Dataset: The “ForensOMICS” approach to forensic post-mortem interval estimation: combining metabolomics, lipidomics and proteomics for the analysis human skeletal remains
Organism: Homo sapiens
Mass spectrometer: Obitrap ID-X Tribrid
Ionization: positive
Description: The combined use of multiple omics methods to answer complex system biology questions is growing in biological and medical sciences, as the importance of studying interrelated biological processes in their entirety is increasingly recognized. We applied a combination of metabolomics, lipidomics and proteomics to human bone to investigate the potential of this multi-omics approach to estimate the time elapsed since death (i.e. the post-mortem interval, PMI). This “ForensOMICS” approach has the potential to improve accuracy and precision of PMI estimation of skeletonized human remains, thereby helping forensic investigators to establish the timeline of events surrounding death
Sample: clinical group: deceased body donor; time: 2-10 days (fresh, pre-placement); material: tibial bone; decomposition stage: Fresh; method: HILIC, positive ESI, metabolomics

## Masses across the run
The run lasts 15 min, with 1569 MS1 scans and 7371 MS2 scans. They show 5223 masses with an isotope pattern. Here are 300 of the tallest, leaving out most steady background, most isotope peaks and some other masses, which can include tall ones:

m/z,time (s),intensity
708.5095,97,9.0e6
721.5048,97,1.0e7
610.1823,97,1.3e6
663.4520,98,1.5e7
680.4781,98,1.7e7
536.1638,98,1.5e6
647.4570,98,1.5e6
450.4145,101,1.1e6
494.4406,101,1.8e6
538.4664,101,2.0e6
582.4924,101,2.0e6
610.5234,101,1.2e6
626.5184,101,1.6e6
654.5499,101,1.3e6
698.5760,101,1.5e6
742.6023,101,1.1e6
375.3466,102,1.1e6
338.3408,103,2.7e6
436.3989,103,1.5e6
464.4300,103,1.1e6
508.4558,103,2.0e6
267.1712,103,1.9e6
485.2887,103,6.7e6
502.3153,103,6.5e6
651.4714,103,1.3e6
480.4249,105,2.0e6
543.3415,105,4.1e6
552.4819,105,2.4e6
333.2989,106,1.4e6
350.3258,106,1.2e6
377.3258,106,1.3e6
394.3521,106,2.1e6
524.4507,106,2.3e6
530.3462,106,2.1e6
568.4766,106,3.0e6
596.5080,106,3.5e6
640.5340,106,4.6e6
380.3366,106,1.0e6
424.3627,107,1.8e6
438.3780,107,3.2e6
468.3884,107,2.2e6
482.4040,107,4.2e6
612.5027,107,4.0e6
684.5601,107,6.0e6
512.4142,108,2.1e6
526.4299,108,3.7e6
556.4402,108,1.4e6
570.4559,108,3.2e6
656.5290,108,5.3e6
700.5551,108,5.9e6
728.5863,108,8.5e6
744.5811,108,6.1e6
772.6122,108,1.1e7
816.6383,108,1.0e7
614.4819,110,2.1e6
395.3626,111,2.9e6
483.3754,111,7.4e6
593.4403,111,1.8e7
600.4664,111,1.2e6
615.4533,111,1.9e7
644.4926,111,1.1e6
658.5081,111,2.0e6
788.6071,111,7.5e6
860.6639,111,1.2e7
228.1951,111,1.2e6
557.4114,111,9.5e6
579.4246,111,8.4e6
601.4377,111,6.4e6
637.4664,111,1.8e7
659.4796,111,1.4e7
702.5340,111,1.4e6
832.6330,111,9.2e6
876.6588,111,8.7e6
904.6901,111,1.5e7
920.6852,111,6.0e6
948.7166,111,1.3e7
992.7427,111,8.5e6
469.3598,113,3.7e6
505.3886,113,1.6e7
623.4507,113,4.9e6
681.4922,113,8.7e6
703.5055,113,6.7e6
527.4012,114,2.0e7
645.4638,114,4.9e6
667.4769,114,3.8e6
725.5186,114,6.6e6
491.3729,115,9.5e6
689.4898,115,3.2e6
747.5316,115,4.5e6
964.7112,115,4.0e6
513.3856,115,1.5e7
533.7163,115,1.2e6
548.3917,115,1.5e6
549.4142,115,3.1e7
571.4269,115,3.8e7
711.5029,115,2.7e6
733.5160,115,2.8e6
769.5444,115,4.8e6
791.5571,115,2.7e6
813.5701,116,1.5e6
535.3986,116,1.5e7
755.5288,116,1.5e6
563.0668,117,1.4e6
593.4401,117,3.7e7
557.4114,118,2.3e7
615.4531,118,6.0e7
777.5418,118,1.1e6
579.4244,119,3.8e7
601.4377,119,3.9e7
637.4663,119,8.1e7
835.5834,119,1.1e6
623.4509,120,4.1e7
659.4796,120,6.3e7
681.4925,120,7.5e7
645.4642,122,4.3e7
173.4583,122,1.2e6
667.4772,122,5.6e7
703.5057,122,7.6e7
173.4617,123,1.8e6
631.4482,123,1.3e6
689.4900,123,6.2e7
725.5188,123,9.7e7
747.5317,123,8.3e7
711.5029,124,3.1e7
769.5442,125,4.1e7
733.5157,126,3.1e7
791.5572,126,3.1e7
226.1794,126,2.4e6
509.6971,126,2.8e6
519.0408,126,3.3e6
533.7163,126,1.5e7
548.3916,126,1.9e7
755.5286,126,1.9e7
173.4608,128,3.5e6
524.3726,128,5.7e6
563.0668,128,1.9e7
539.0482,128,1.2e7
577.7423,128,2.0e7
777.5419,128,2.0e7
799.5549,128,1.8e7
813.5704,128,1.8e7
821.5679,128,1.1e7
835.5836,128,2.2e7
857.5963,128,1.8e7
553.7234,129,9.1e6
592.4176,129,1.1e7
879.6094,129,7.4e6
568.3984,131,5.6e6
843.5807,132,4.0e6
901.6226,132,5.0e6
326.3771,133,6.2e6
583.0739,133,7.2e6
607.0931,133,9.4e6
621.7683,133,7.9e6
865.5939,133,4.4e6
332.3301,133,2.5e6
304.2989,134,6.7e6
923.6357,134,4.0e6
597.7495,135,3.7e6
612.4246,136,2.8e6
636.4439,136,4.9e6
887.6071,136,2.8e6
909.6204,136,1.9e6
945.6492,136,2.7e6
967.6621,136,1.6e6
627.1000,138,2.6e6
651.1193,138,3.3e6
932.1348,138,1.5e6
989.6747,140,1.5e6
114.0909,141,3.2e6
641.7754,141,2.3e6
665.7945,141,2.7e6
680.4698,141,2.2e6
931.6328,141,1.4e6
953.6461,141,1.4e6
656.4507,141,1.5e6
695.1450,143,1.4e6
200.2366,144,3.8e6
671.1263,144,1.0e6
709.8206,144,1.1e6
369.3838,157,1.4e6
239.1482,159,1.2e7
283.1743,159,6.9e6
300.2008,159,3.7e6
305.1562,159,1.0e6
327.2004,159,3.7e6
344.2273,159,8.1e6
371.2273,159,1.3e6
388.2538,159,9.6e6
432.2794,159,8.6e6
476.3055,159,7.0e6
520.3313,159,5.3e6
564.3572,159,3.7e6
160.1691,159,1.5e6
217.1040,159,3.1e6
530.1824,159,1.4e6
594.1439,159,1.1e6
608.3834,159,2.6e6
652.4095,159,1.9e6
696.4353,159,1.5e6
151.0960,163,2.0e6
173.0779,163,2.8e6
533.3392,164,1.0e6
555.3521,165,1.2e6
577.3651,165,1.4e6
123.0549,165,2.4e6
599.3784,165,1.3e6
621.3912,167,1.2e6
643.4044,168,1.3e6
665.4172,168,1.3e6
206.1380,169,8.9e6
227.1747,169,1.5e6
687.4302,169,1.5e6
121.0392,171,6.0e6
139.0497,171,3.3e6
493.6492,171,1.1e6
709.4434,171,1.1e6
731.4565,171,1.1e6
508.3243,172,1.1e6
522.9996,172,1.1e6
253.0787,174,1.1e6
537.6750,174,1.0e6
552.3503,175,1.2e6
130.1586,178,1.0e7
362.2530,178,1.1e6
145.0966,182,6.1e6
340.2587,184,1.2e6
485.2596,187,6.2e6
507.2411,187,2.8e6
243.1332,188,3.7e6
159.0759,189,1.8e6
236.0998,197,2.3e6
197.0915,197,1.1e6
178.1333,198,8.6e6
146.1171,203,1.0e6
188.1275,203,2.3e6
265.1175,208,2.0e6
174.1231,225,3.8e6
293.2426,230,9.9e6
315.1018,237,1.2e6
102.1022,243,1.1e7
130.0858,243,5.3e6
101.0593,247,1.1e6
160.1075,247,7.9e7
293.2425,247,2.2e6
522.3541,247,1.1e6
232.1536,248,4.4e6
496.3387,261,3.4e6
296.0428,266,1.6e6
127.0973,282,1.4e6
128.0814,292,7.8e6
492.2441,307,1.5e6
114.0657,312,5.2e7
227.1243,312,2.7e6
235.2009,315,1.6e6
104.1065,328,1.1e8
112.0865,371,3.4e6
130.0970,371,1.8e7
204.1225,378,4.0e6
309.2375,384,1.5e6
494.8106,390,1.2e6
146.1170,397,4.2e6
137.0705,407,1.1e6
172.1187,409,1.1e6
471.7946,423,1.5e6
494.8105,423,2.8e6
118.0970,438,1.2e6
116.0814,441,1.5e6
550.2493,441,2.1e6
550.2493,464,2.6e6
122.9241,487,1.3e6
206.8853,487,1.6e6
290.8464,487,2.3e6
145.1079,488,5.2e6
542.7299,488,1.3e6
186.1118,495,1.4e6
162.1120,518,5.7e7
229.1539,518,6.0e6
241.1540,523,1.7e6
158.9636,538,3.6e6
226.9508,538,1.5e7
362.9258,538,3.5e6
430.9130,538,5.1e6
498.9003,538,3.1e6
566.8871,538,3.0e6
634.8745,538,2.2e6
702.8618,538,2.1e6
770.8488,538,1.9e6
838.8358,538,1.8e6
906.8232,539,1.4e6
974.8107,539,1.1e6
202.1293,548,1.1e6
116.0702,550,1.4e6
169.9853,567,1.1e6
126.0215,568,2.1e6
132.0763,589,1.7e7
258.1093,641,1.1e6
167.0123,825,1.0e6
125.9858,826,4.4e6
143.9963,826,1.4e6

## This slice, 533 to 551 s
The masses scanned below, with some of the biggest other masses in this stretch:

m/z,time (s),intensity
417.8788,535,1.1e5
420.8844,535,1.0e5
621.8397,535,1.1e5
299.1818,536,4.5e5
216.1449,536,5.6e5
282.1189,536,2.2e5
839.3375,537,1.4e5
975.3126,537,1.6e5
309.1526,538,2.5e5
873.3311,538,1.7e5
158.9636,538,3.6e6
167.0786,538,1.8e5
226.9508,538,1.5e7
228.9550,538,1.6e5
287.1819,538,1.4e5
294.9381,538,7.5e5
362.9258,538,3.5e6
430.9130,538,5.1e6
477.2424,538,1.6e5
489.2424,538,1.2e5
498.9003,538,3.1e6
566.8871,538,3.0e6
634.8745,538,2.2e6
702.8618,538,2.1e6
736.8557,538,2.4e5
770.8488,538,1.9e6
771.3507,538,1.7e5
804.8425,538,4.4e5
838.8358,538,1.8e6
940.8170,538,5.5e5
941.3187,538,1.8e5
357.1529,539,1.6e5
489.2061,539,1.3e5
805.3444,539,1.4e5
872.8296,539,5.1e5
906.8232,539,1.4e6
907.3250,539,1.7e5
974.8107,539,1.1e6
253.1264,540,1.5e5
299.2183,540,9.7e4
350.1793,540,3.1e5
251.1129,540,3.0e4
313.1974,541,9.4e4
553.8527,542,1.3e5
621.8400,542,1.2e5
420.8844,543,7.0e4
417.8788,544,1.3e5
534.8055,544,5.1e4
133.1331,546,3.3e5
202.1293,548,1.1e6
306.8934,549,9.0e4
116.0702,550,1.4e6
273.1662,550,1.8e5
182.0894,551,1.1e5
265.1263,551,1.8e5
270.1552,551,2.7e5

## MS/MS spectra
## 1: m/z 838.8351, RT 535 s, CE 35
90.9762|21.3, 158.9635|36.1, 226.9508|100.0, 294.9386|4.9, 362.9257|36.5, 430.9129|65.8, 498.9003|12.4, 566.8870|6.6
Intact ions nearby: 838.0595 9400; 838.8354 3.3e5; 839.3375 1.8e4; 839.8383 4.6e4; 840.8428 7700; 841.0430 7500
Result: Reads as salt cluster ion. This scan alone may not settle the call.

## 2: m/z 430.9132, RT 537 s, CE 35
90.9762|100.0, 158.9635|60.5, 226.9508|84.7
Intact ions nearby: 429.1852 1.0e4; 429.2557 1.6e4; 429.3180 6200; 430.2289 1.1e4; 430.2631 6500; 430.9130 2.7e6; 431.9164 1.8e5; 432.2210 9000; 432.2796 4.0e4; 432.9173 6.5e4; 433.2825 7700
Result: Reads as salt cluster ion.

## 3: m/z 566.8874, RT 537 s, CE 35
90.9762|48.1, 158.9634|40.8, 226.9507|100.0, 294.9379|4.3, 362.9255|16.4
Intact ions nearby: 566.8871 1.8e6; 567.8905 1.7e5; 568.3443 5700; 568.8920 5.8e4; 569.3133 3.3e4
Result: Reads as salt cluster ion.

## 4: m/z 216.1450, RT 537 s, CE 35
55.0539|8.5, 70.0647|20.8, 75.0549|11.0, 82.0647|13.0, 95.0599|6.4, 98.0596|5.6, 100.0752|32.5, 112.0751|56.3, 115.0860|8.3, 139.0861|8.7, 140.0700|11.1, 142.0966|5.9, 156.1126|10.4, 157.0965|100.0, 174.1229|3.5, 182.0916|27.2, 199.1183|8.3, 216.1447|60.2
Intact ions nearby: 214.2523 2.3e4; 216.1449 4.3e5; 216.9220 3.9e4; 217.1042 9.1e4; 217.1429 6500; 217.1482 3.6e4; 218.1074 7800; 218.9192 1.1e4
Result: [M+H]+ of C8H17N5O2, probably NC(=O)CNC(=O)CCCCN=C(N)N.
Assigned peaks:
  55.0539: C4H7+
  70.0647: C4H8N+
  75.0549: C2H7N2O+
  82.0647: C5H8N+
  95.0599: C5H7N2+
  98.0596: C5H8NO+
  100.0752: C5H10NO+
  112.0751: C6H10NO+
  115.0860: C5H11N2O+
  139.0861: C7H11N2O+ loss of CH7N3O
  142.0966: C6H12N3O+ from *C(=O)CCCCN=C(N)N
  156.1126: C7H14N3O+ loss of CH4N2O
  157.0965: C7H13N2O2+ from *CCCCC(=O)NCC(N)=O
  199.1183: C8H15N4O2+ loss of NH3
  216.1447: C8H18N5O2+ (precursor)
Candidates for C8H17N5O2 [M+H]+, with the chance of each:
  0.71 NC(=O)CNC(=O)CCCCN=C(N)N
  0.05 NCC(=O)NC(C=O)CCCN=C(N)N
  0.24 not listed

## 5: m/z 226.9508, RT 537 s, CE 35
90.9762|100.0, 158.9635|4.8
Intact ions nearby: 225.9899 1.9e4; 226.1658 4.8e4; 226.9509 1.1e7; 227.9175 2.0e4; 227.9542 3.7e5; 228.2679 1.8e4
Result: Reads as salt cluster ion.

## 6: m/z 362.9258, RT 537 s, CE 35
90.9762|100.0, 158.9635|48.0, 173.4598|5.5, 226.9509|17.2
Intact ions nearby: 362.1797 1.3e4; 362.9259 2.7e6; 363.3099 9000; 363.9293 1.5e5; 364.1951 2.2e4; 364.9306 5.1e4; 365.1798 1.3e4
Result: Reads as salt cluster ion.

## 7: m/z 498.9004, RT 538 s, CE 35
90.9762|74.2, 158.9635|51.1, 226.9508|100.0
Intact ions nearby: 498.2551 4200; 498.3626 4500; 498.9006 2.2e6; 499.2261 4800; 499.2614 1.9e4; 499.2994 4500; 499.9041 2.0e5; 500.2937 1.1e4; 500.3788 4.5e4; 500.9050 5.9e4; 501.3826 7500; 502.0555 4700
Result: Reads as salt cluster ion.

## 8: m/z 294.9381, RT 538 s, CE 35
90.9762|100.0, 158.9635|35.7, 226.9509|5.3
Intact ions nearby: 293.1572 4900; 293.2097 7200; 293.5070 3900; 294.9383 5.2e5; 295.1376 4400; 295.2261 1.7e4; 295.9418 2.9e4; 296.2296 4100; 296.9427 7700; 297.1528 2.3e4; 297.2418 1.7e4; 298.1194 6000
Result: Reads as salt cluster ion.

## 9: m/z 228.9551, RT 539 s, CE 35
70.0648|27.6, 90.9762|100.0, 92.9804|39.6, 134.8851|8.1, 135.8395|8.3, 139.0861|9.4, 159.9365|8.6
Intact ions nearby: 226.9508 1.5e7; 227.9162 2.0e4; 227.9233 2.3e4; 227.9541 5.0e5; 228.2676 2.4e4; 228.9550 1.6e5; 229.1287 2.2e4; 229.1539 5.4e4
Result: Reads as inorganic or metal-containing ion.

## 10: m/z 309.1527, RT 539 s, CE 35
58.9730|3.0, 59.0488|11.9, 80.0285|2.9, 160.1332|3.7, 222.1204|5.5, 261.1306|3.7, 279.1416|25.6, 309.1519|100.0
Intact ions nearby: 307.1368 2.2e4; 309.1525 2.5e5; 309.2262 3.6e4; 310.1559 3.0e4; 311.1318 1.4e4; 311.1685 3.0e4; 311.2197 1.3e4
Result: C12H22N4NaO4+; most likely C12H22N4O4 as [M+Na]+. No structure assigned.
Assigned peaks:
  59.0488: C3H7O+
  160.1332: C8H18NO2+
  222.1204: C9H17N3NaO2+ loss of C3H5NO2
  261.1306: C11H18N4NaO2+ loss of CH4O2
  279.1416: C11H20N4NaO3+ loss of CH2O
  309.1519: C12H22N4NaO4+ (precursor)

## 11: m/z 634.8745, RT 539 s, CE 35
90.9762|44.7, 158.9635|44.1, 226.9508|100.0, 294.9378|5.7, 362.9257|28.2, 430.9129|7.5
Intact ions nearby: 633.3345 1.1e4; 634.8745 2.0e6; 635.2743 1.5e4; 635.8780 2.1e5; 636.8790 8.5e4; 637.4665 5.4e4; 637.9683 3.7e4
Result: Reads as salt cluster ion.

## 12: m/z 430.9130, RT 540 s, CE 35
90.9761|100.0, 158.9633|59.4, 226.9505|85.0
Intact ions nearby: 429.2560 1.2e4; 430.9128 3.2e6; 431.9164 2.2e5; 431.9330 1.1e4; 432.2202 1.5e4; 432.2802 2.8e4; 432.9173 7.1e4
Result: Reads as salt cluster ion.

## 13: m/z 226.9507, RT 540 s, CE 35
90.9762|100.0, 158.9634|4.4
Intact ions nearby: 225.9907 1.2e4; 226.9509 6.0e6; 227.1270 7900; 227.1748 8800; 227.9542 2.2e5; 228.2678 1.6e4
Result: Reads as salt cluster ion.

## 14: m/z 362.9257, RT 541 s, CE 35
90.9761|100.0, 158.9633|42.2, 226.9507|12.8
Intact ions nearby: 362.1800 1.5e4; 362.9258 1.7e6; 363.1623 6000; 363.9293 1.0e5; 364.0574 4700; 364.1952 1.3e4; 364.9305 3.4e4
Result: Reads as salt cluster ion.

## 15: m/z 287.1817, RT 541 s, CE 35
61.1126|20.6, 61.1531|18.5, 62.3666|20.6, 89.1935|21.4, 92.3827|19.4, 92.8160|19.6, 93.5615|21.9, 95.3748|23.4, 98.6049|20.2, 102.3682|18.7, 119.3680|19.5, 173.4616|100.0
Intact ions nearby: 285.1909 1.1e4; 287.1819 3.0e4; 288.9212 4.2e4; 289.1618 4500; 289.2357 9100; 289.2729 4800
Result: Ion formula C11H23N6O3+; adduct and structure open. This scan alone may not settle the call. Much of the strong signal is not assigned to this ion.

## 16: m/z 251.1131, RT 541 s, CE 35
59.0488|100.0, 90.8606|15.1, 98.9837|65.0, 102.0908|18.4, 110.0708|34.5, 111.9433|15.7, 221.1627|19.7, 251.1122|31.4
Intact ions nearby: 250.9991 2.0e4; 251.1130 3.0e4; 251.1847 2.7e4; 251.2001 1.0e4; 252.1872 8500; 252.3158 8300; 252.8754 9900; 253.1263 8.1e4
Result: Not annotated. The spectrum may be mixed.

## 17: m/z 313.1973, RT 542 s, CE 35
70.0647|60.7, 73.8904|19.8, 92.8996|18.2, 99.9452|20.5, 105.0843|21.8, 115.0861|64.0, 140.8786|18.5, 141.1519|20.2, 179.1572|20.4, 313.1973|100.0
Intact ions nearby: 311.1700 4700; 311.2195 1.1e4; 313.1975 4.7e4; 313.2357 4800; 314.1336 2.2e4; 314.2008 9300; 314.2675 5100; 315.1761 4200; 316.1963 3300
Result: Ion formula C13H25N6O3+; adduct and structure open. This scan alone may not settle the call.

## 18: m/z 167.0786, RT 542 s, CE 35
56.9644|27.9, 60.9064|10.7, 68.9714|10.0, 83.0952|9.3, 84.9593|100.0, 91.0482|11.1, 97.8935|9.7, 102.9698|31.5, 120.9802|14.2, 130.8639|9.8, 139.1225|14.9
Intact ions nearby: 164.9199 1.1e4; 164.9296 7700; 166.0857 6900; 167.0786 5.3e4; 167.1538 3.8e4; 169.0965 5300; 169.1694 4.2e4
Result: Reads as inorganic or metal-containing ion.

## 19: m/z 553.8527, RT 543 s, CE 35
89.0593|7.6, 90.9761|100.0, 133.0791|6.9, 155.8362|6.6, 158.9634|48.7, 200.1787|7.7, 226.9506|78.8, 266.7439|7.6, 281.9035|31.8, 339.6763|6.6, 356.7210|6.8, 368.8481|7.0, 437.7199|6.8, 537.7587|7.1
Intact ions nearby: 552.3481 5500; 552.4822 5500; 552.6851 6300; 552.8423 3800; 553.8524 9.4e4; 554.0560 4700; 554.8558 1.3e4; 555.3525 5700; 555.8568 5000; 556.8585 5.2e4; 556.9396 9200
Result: Reads as inorganic or metal-containing ion.

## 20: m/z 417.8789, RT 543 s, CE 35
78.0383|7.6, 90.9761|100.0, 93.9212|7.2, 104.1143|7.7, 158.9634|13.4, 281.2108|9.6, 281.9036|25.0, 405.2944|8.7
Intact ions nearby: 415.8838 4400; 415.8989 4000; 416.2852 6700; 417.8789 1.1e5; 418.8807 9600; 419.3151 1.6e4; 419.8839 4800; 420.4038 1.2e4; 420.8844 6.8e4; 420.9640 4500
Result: Reads as inorganic or metal-containing ion. This scan alone may not settle the call.

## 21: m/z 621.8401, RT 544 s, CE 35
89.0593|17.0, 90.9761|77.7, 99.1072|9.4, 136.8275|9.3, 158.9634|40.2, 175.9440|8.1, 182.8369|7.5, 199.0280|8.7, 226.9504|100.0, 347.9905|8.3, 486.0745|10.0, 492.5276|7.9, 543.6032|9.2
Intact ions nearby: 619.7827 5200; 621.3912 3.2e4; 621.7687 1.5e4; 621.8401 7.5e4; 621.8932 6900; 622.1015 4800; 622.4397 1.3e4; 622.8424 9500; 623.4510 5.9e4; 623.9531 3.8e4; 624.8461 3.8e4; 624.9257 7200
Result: Reads as inorganic or metal-containing ion.

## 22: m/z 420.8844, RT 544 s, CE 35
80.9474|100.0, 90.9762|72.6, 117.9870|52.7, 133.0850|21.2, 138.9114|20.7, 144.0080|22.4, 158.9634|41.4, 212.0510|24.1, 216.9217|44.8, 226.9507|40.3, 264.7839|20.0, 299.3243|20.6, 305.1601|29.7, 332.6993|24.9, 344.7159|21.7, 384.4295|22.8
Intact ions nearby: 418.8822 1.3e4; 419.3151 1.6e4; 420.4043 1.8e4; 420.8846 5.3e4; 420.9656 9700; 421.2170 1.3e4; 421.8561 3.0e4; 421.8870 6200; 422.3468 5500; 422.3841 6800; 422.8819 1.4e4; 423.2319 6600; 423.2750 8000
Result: Reads as inorganic or metal-containing ion.

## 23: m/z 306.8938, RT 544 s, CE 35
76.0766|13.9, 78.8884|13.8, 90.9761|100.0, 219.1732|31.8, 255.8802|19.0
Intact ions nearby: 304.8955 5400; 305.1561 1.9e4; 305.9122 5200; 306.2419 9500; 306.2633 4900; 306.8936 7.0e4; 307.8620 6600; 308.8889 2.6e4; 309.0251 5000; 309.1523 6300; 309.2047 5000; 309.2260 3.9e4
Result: Reads as inorganic or metal-containing ion. This scan alone may not settle the call.

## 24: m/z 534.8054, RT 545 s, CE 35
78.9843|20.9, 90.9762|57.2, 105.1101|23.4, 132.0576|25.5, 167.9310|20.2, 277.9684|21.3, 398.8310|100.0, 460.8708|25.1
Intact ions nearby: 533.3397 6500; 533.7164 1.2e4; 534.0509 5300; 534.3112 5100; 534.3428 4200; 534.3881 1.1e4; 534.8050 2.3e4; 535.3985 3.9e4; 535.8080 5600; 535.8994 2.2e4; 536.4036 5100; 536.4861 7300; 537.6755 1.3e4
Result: Reads as inorganic or metal-containing ion. The spectrum may be mixed.

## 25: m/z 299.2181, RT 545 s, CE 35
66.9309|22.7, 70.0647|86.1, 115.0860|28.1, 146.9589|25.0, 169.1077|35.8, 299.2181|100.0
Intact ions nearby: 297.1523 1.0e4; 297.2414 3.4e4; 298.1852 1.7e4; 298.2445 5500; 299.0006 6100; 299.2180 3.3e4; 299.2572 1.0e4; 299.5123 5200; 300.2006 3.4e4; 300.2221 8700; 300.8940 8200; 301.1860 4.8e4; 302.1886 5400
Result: Best ion formula, uncertain: C13H27N6O2+. This scan alone may not settle the call.
Assigned peaks:
  70.0647: C4H8N+
  115.0860: C5H11N2O+
  169.1077: C7H13N4O+
  299.2181: C13H27N6O2+ (precursor)

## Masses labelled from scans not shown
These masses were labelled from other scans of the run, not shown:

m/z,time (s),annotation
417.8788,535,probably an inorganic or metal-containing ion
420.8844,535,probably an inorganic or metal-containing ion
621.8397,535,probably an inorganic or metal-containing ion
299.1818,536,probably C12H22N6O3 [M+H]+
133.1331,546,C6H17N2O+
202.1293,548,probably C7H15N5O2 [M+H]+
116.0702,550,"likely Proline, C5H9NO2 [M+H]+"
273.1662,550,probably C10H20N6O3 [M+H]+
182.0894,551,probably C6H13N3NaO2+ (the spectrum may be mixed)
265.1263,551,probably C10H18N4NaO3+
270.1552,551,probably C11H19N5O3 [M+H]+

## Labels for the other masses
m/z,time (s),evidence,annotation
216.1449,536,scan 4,"likely NC(=O)CNC(=O)CCCCN=C(N)N, C8H17N5O2 [M+H]+"
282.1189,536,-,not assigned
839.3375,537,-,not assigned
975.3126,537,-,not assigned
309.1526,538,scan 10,probably C12H22N4O4 [M+Na]+
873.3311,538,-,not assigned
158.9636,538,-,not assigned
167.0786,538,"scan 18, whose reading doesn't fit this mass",not assigned
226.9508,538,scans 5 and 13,probably a salt cluster ion
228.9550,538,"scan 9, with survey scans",probably an isotope peak of 226.9508
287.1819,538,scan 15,probably C11H23N6O3+ (the spectrum may be mixed)
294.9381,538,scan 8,probably a salt cluster ion
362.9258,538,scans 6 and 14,probably a salt cluster ion
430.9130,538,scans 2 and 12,probably a salt cluster ion
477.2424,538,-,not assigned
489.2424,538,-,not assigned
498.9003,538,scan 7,probably a salt cluster ion
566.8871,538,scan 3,probably a salt cluster ion
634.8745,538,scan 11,probably a salt cluster ion
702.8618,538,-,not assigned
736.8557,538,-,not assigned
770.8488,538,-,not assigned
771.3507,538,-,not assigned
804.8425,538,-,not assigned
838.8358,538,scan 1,probably a salt cluster ion
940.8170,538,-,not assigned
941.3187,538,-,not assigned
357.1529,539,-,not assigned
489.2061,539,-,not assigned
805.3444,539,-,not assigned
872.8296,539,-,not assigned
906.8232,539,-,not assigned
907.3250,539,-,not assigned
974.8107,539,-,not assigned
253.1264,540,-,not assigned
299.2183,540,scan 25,tentatively C13H27N6O2+
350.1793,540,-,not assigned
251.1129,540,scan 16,not assigned
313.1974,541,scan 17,probably C13H25N6O3+
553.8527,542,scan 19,probably an inorganic or metal-containing ion
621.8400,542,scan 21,probably an inorganic or metal-containing ion
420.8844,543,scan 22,probably an inorganic or metal-containing ion
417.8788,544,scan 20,probably an inorganic or metal-containing ion
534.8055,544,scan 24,probably an inorganic or metal-containing ion
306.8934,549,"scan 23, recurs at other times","probably an inorganic or metal-containing ion (perhaps background, or a peak's tail)"